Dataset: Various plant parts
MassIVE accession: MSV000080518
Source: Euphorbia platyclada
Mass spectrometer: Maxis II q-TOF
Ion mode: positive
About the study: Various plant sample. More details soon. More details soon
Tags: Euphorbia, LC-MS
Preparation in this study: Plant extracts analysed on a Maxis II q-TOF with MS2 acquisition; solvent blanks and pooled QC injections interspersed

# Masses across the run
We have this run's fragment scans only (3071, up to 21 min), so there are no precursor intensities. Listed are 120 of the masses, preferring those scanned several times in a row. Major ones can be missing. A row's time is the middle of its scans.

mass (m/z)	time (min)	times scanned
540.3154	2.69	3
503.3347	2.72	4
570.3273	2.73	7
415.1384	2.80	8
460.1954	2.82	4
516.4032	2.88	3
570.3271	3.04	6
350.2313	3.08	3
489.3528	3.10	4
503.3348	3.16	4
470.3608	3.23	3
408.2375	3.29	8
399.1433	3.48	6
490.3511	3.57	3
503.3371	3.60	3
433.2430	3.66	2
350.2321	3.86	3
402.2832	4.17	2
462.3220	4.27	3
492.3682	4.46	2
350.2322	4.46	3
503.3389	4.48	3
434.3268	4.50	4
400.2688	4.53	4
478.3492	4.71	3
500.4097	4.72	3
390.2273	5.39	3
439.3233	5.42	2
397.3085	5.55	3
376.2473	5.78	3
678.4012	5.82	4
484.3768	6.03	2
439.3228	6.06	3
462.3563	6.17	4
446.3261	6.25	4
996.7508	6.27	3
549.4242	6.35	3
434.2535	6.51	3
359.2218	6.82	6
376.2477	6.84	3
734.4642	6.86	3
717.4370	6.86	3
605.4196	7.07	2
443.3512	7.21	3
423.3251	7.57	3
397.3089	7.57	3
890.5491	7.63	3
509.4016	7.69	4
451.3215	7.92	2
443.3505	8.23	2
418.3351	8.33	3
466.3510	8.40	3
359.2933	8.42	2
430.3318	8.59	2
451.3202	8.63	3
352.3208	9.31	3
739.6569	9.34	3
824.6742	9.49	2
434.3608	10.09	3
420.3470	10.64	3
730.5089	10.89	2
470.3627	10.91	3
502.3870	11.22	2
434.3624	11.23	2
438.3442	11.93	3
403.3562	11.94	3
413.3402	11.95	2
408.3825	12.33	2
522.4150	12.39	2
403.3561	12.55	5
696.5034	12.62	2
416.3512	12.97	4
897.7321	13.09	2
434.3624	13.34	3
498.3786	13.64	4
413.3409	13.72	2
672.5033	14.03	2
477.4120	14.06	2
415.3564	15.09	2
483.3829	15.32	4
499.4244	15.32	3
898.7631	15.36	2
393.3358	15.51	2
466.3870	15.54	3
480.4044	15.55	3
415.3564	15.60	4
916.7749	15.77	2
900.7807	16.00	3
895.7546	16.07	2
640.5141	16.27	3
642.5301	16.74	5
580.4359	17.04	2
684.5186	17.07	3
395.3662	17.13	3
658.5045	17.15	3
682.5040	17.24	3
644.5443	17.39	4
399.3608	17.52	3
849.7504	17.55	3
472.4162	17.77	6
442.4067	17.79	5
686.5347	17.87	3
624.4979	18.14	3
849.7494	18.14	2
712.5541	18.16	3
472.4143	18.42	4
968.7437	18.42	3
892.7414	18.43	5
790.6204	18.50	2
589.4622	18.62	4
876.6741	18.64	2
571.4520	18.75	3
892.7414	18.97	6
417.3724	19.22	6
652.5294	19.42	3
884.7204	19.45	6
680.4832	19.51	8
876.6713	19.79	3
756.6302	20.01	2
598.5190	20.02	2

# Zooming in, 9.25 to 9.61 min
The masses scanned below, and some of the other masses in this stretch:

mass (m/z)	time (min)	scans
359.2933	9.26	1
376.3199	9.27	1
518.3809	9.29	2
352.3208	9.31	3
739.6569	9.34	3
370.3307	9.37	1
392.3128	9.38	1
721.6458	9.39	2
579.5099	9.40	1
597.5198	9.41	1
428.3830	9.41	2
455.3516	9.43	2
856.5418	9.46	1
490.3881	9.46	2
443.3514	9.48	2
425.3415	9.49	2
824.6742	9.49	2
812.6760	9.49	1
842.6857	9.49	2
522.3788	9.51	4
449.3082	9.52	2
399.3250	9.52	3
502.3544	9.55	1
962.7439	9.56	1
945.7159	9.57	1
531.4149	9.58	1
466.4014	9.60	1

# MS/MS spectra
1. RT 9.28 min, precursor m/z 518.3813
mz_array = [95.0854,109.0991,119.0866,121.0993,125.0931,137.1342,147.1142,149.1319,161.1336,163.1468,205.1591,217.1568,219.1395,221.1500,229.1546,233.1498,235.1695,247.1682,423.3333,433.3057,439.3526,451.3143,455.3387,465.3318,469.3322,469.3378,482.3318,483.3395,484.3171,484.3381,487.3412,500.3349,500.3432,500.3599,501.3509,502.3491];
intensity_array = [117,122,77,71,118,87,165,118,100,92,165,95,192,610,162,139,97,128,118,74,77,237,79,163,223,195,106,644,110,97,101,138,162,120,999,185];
Precursor loses NH3 to 501.3509, CH5N to 487.3412, H2O + NH3 to 483.3395. Candidate ion formulas, none certain: C29H53NNaO5+, score 0.10. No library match.

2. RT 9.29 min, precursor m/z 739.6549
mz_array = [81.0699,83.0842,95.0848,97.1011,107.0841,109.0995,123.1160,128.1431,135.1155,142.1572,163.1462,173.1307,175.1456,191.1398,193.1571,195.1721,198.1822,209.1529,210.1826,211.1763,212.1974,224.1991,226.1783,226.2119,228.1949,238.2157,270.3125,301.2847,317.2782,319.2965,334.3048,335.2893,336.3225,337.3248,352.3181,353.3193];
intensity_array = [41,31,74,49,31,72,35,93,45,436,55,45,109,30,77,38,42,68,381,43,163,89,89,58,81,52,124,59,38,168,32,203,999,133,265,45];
Low-mass fragments fit 142.1572 C9H20N+, 128.1431 C8H18N+. Formula: undetermined. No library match.

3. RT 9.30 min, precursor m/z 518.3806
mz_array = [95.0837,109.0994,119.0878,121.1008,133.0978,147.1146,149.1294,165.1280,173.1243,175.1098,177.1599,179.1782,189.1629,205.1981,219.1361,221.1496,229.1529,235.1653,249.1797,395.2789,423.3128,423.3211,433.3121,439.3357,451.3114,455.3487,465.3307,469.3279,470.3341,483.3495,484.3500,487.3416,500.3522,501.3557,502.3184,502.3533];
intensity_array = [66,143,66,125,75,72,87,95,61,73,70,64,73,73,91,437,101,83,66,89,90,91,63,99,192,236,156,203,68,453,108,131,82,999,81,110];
Precursor loses NH3 to 501.3557, CH5N to 487.3416. Formula: undetermined. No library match.

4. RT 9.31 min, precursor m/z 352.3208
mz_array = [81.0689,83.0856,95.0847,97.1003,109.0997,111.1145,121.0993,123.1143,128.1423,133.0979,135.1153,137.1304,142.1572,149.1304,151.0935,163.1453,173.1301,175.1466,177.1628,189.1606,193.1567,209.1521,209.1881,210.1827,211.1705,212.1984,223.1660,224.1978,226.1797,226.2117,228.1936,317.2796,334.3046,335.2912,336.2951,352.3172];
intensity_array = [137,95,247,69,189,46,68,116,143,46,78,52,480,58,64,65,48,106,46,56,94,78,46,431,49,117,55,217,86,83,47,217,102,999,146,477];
Ion formula C22H42NO2+; adduct and structure open. Confidence 0.95.
Annotated peaks: 81.0689 C6H9+; 83.0856 C6H11+; 95.0847 C7H11+; 97.1003 C7H13+; 109.0997 C8H13+; 128.1423 C8H18N+; 135.1153 C10H15+; 142.1572 C9H20N+; 173.1301 C13H17+; 175.1466 C13H19+; 193.1567 C13H21O+; 209.1521 C13H21O2+; 209.1881 C14H25O+; 210.1827 C13H24NO+; 211.1705 C13H23O2+; 212.1984 C13H26NO+; 224.1978 C14H26NO+; 226.1797 C13H24NO2+; 228.1936 C13H26NO2+; 317.2796 C22H37O+ loss of H2O + NH3; 335.2912 C22H39O2+ loss of NH3; 352.3172 C22H42NO2+ precursor

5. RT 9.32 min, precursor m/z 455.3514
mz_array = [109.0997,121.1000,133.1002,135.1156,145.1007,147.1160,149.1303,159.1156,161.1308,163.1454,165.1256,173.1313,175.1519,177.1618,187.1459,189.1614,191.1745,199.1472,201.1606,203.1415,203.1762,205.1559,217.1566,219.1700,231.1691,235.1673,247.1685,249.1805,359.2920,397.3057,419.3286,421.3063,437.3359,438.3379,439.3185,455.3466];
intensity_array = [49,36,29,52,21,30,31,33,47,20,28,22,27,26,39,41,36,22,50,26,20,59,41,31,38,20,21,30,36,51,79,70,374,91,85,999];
C30H47O3+; most likely C30H46O3 as [M+H]+. No structure assigned. Confidence 0.78.
Annotated peaks: 109.0997 C8H13+; 135.1156 C10H15+; 145.1007 C11H13+; 147.1160 C11H15+; 159.1156 C12H15+; 165.1256 C11H17O+; 173.1313 C13H17+; 187.1459 C14H19+; 199.1472 C15H19+; 203.1415 C14H19O+; 205.1559 C14H21O+; 217.1566 C15H21O+; 235.1673 C15H23O2+; 247.1685 C16H23O2+; 359.2920 C24H39O2+ loss of C6H8O; 397.3057 C27H41O2+ loss of C3H6O; 419.3286 C30H43O+ loss of 2 H2O; 421.3063 C29H41O2+; 437.3359 C30H45O2+ loss of H2O; 439.3185 C29H43O3+ loss of CH4; 455.3466 C30H47O3+ precursor

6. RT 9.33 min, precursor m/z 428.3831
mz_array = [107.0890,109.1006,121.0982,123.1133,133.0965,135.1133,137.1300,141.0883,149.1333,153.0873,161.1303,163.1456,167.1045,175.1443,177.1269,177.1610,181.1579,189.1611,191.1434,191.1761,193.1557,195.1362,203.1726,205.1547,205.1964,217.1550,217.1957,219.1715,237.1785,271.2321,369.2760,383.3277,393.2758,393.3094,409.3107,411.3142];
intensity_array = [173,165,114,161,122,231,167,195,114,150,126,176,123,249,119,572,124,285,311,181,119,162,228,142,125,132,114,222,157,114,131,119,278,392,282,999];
Precursor loses C2H7N to 383.3277. Formula: undetermined. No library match.

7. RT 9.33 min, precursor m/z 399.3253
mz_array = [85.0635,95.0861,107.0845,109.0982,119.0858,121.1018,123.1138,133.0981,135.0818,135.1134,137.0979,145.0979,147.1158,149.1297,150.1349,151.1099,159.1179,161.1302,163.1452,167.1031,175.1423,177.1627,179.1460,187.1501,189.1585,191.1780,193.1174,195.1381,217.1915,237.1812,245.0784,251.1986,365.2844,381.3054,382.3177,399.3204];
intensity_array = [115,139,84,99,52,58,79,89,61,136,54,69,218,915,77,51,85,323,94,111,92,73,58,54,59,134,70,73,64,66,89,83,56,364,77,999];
Ion formula C27H43O2+; adduct and structure open. A better scan would help confirm this.

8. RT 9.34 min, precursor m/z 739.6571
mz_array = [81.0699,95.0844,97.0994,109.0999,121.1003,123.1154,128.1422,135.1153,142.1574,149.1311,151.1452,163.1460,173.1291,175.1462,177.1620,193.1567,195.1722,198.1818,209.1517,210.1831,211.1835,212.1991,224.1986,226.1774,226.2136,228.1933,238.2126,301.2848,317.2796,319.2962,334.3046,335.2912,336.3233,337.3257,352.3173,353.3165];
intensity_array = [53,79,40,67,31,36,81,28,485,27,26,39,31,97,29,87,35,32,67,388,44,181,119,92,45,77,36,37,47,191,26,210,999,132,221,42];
Low-mass fragments fit 142.1574 C9H20N+, 128.1422 C8H18N+. Candidate ion formulas, none certain: C44H87N2O6+, score 0.16. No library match.

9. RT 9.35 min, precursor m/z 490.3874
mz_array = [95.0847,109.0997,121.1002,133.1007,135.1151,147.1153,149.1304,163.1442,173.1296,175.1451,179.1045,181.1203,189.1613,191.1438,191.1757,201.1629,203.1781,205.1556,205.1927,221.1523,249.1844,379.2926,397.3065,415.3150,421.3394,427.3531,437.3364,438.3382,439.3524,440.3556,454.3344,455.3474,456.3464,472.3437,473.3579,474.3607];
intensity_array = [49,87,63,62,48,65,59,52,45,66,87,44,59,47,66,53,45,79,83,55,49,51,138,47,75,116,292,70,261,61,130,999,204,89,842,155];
Ion formula C30H52NO4+; adduct and structure open. Confidence 1.00.
Annotated peaks: 95.0847 C7H11+; 109.0997 C8H13+; 135.1151 C10H15+; 147.1153 C11H15+; 179.1045 C11H15O2+; 181.1203 C11H17O2+; 191.1438 C13H19O+; 201.1629 C15H21+; 221.1523 C14H21O2+; 249.1844 C16H25O2+; 397.3065 C27H41O2+; 415.3150 C27H43O3+ loss of C3H9NO; 427.3531 C29H47O2+ loss of CH5NO2; 437.3364 C30H45O2+ loss of 2 H2O + NH3; 455.3474 C30H47O3+ loss of H2O + NH3; 456.3464 C29H46NO3+; 473.3579 C30H49O4+ loss of NH3

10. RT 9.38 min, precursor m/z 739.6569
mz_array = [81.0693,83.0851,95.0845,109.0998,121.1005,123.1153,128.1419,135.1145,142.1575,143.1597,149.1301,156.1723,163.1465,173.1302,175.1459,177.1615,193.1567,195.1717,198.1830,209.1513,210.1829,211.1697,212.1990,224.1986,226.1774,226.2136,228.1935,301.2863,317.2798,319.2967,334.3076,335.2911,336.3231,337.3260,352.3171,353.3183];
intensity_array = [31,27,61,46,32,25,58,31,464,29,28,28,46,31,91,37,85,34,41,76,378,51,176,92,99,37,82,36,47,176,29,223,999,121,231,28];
Low-mass fragments fit 142.1575 C9H20N+, 128.1419 C8H18N+. Candidate ion formulas, none certain: C44H87N2O6+, score 0.16. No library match.

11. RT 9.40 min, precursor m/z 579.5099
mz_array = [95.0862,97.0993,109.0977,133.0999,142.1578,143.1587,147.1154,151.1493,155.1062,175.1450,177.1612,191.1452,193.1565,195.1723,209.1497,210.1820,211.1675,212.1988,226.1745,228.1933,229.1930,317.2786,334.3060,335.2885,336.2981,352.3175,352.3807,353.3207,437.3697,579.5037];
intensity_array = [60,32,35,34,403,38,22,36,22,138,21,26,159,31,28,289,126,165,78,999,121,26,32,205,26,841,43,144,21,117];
Tentative composition C35H67N2O4+. Confidence 0.56.
Annotated peaks: 95.0862 C7H11+; 142.1578 C9H20N+; 175.1450 C8H19N2O2+; 211.1675 C13H23O2+; 212.1988 C13H26NO+; 228.1933 C13H26NO2+; 335.2885 C17H39N2O4+; 352.3175 C22H42NO2+; 579.5037 C35H67N2O4+ precursor

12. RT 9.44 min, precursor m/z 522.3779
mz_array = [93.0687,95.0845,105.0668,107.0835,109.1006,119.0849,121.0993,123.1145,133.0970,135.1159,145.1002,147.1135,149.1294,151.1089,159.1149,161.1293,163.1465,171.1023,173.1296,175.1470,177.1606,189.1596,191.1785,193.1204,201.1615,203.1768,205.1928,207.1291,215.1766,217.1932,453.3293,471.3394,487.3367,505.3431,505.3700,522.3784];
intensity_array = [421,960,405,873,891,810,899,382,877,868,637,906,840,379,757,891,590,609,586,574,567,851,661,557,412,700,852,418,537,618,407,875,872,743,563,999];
Tentative composition C30H52NO6+. Confidence 0.85.
Annotated peaks: 93.0687 C7H9+; 95.0845 C7H11+; 107.0835 C8H11+; 109.1006 C8H13+; 119.0849 C9H11+; 135.1159 C10H15+; 145.1002 C11H13+; 159.1149 C12H15+; 163.1465 C12H19+; 171.1023 C9H15O3+; 175.1470 C13H19+; 193.1204 C12H17O2+; 201.1615 C15H21+; 215.1766 C16H23+; 487.3367 C30H47O5+ loss of H2O + NH3; 522.3784 C30H52NO6+ precursor

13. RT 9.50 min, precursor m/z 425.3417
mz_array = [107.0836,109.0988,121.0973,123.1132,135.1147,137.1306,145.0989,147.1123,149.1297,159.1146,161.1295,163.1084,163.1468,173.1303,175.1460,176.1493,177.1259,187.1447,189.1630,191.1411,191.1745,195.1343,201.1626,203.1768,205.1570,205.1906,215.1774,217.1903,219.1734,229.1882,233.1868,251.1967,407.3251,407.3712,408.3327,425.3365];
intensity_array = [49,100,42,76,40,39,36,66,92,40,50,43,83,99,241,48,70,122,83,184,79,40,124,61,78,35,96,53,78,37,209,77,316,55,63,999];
Tentative composition C29H45O2+. Confidence 0.79.
Annotated peaks: 107.0836 C8H11+; 135.1147 C10H15+; 159.1146 C12H15+; 163.1468 C12H19+; 173.1303 C13H17+; 175.1460 C13H19+; 177.1259 C12H17O+; 191.1411 C13H19O+; 201.1626 C15H21+; 205.1570 C14H21O+; 215.1774 C16H23+; 219.1734 C15H23O+; 233.1868 C16H25O+; 425.3365 C29H45O2+ precursor

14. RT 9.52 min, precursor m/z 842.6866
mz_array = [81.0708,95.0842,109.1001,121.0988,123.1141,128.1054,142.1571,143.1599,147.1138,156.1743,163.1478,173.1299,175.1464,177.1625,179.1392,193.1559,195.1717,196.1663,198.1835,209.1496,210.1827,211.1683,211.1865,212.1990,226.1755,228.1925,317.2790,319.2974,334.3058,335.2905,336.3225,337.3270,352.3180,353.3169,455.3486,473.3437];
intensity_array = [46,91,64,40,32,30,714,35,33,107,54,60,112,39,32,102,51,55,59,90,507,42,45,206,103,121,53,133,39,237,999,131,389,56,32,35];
Low-mass fragments fit 156.1743 C10H22N+, 142.1571 C9H20N+. Formula: undetermined. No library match.

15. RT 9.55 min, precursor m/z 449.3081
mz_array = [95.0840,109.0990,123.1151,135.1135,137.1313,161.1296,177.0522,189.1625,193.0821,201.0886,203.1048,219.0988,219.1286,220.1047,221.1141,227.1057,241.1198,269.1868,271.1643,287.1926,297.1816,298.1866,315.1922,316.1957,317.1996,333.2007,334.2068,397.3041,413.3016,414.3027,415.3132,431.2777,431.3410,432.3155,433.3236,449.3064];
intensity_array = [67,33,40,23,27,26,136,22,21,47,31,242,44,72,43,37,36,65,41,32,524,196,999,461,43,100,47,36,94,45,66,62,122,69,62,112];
Tentative composition C30H41O3+. May be an in-source fragment. Confidence 0.68.
Annotated peaks: 95.0840 C7H11+; 177.0522 C10H9O3+; 201.0886 C13H13O2+; 219.0988 C13H15O3+; 269.1868 C19H25O+; 297.1816 C20H25O2+; 315.1922 C20H27O3+; 449.3064 C30H41O3+ precursor

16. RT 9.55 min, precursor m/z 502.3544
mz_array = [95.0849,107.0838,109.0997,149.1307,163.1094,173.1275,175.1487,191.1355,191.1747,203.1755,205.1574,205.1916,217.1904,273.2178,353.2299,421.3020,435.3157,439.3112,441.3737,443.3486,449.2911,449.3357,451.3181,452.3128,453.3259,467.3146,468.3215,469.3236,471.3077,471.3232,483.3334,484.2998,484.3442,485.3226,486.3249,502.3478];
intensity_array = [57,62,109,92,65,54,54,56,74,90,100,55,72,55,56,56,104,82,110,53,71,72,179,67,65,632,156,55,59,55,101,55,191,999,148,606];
Tentative composition C30H48NO5+. Confidence 0.80.
Annotated peaks: 95.0849 C7H11+; 107.0838 C8H11+; 109.0997 C8H13+; 175.1487 C13H19+; 205.1574 C14H21O+; 273.2178 C19H29O+; 353.2299 C20H33O5+; 443.3486 C29H47O3+ loss of CHNO2; 452.3128 C29H42NO3+; 467.3146 C30H43O4+ loss of H2O + NH3; 471.3077 C29H43O5+ loss of CH5N; 484.3442 C30H46NO4+ loss of H2O; 485.3226 C30H45O5+ loss of NH3; 502.3478 C30H48NO5+ precursor

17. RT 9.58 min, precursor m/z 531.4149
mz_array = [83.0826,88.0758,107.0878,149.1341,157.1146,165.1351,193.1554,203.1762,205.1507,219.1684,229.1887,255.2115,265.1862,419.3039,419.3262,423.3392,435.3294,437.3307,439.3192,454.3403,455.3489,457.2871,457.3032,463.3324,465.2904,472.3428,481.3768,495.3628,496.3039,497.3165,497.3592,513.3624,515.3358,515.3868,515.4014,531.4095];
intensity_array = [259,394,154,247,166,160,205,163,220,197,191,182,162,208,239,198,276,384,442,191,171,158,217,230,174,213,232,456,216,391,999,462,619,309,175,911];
Tentative composition C32H55N2O4+. This ion alone may not settle the call.

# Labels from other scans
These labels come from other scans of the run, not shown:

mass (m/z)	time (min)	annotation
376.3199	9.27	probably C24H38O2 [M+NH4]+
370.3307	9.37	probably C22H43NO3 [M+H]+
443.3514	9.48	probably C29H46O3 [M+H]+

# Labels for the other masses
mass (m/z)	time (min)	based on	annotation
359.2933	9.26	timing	probably [M+H]+ of the molecule that gives 376.3199 (C24H38O2)
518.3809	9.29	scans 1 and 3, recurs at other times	unknown (perhaps background, or a peak's tail)
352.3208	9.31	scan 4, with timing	probably [M+H-H2O]+ of the molecule that gives 370.3307 (C22H43NO3)
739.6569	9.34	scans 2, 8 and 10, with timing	probably [2M+H]+ of the molecule that gives 370.3307 (C22H43NO3)
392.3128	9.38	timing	probably [M+Na]+ of the molecule that gives 370.3307 (C22H43NO3)
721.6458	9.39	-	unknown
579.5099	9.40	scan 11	tentatively C35H67N2O4+
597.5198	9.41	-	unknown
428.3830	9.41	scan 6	unknown
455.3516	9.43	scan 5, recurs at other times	probably C30H46O3 [M+H]+ (perhaps background, or a peak's tail)
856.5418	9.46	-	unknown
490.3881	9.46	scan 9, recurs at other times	C30H52NO4+ (perhaps background, or a peak's tail)
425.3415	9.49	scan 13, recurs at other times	tentatively C29H45O2+ (perhaps background, or a peak's tail)
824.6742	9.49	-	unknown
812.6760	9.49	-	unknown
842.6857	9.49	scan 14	unknown
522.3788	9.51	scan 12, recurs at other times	tentatively C30H52NO6+ (perhaps background, or a peak's tail)
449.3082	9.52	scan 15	tentatively C30H41O3+
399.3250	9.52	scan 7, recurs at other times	probably C27H43O2+ (perhaps background, or a peak's tail)
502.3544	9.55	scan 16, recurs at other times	tentatively C30H48NO5+ (perhaps background, or a peak's tail)
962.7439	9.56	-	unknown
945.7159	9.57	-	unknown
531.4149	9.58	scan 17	tentatively C32H55N2O4+
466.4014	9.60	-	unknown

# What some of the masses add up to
- At 9.27 min, 2 masses probably come from one molecule, C24H38O2: 376.3199 [M+NH4]+ and 359.2933 [M+H]+.
- At 9.37 min, 4 masses probably come from one molecule, C22H43NO3: 370.3307 [M+H]+, 392.3128 [M+Na]+, 352.3208 [M+H-H2O]+ and 739.6569 [2M+H]+.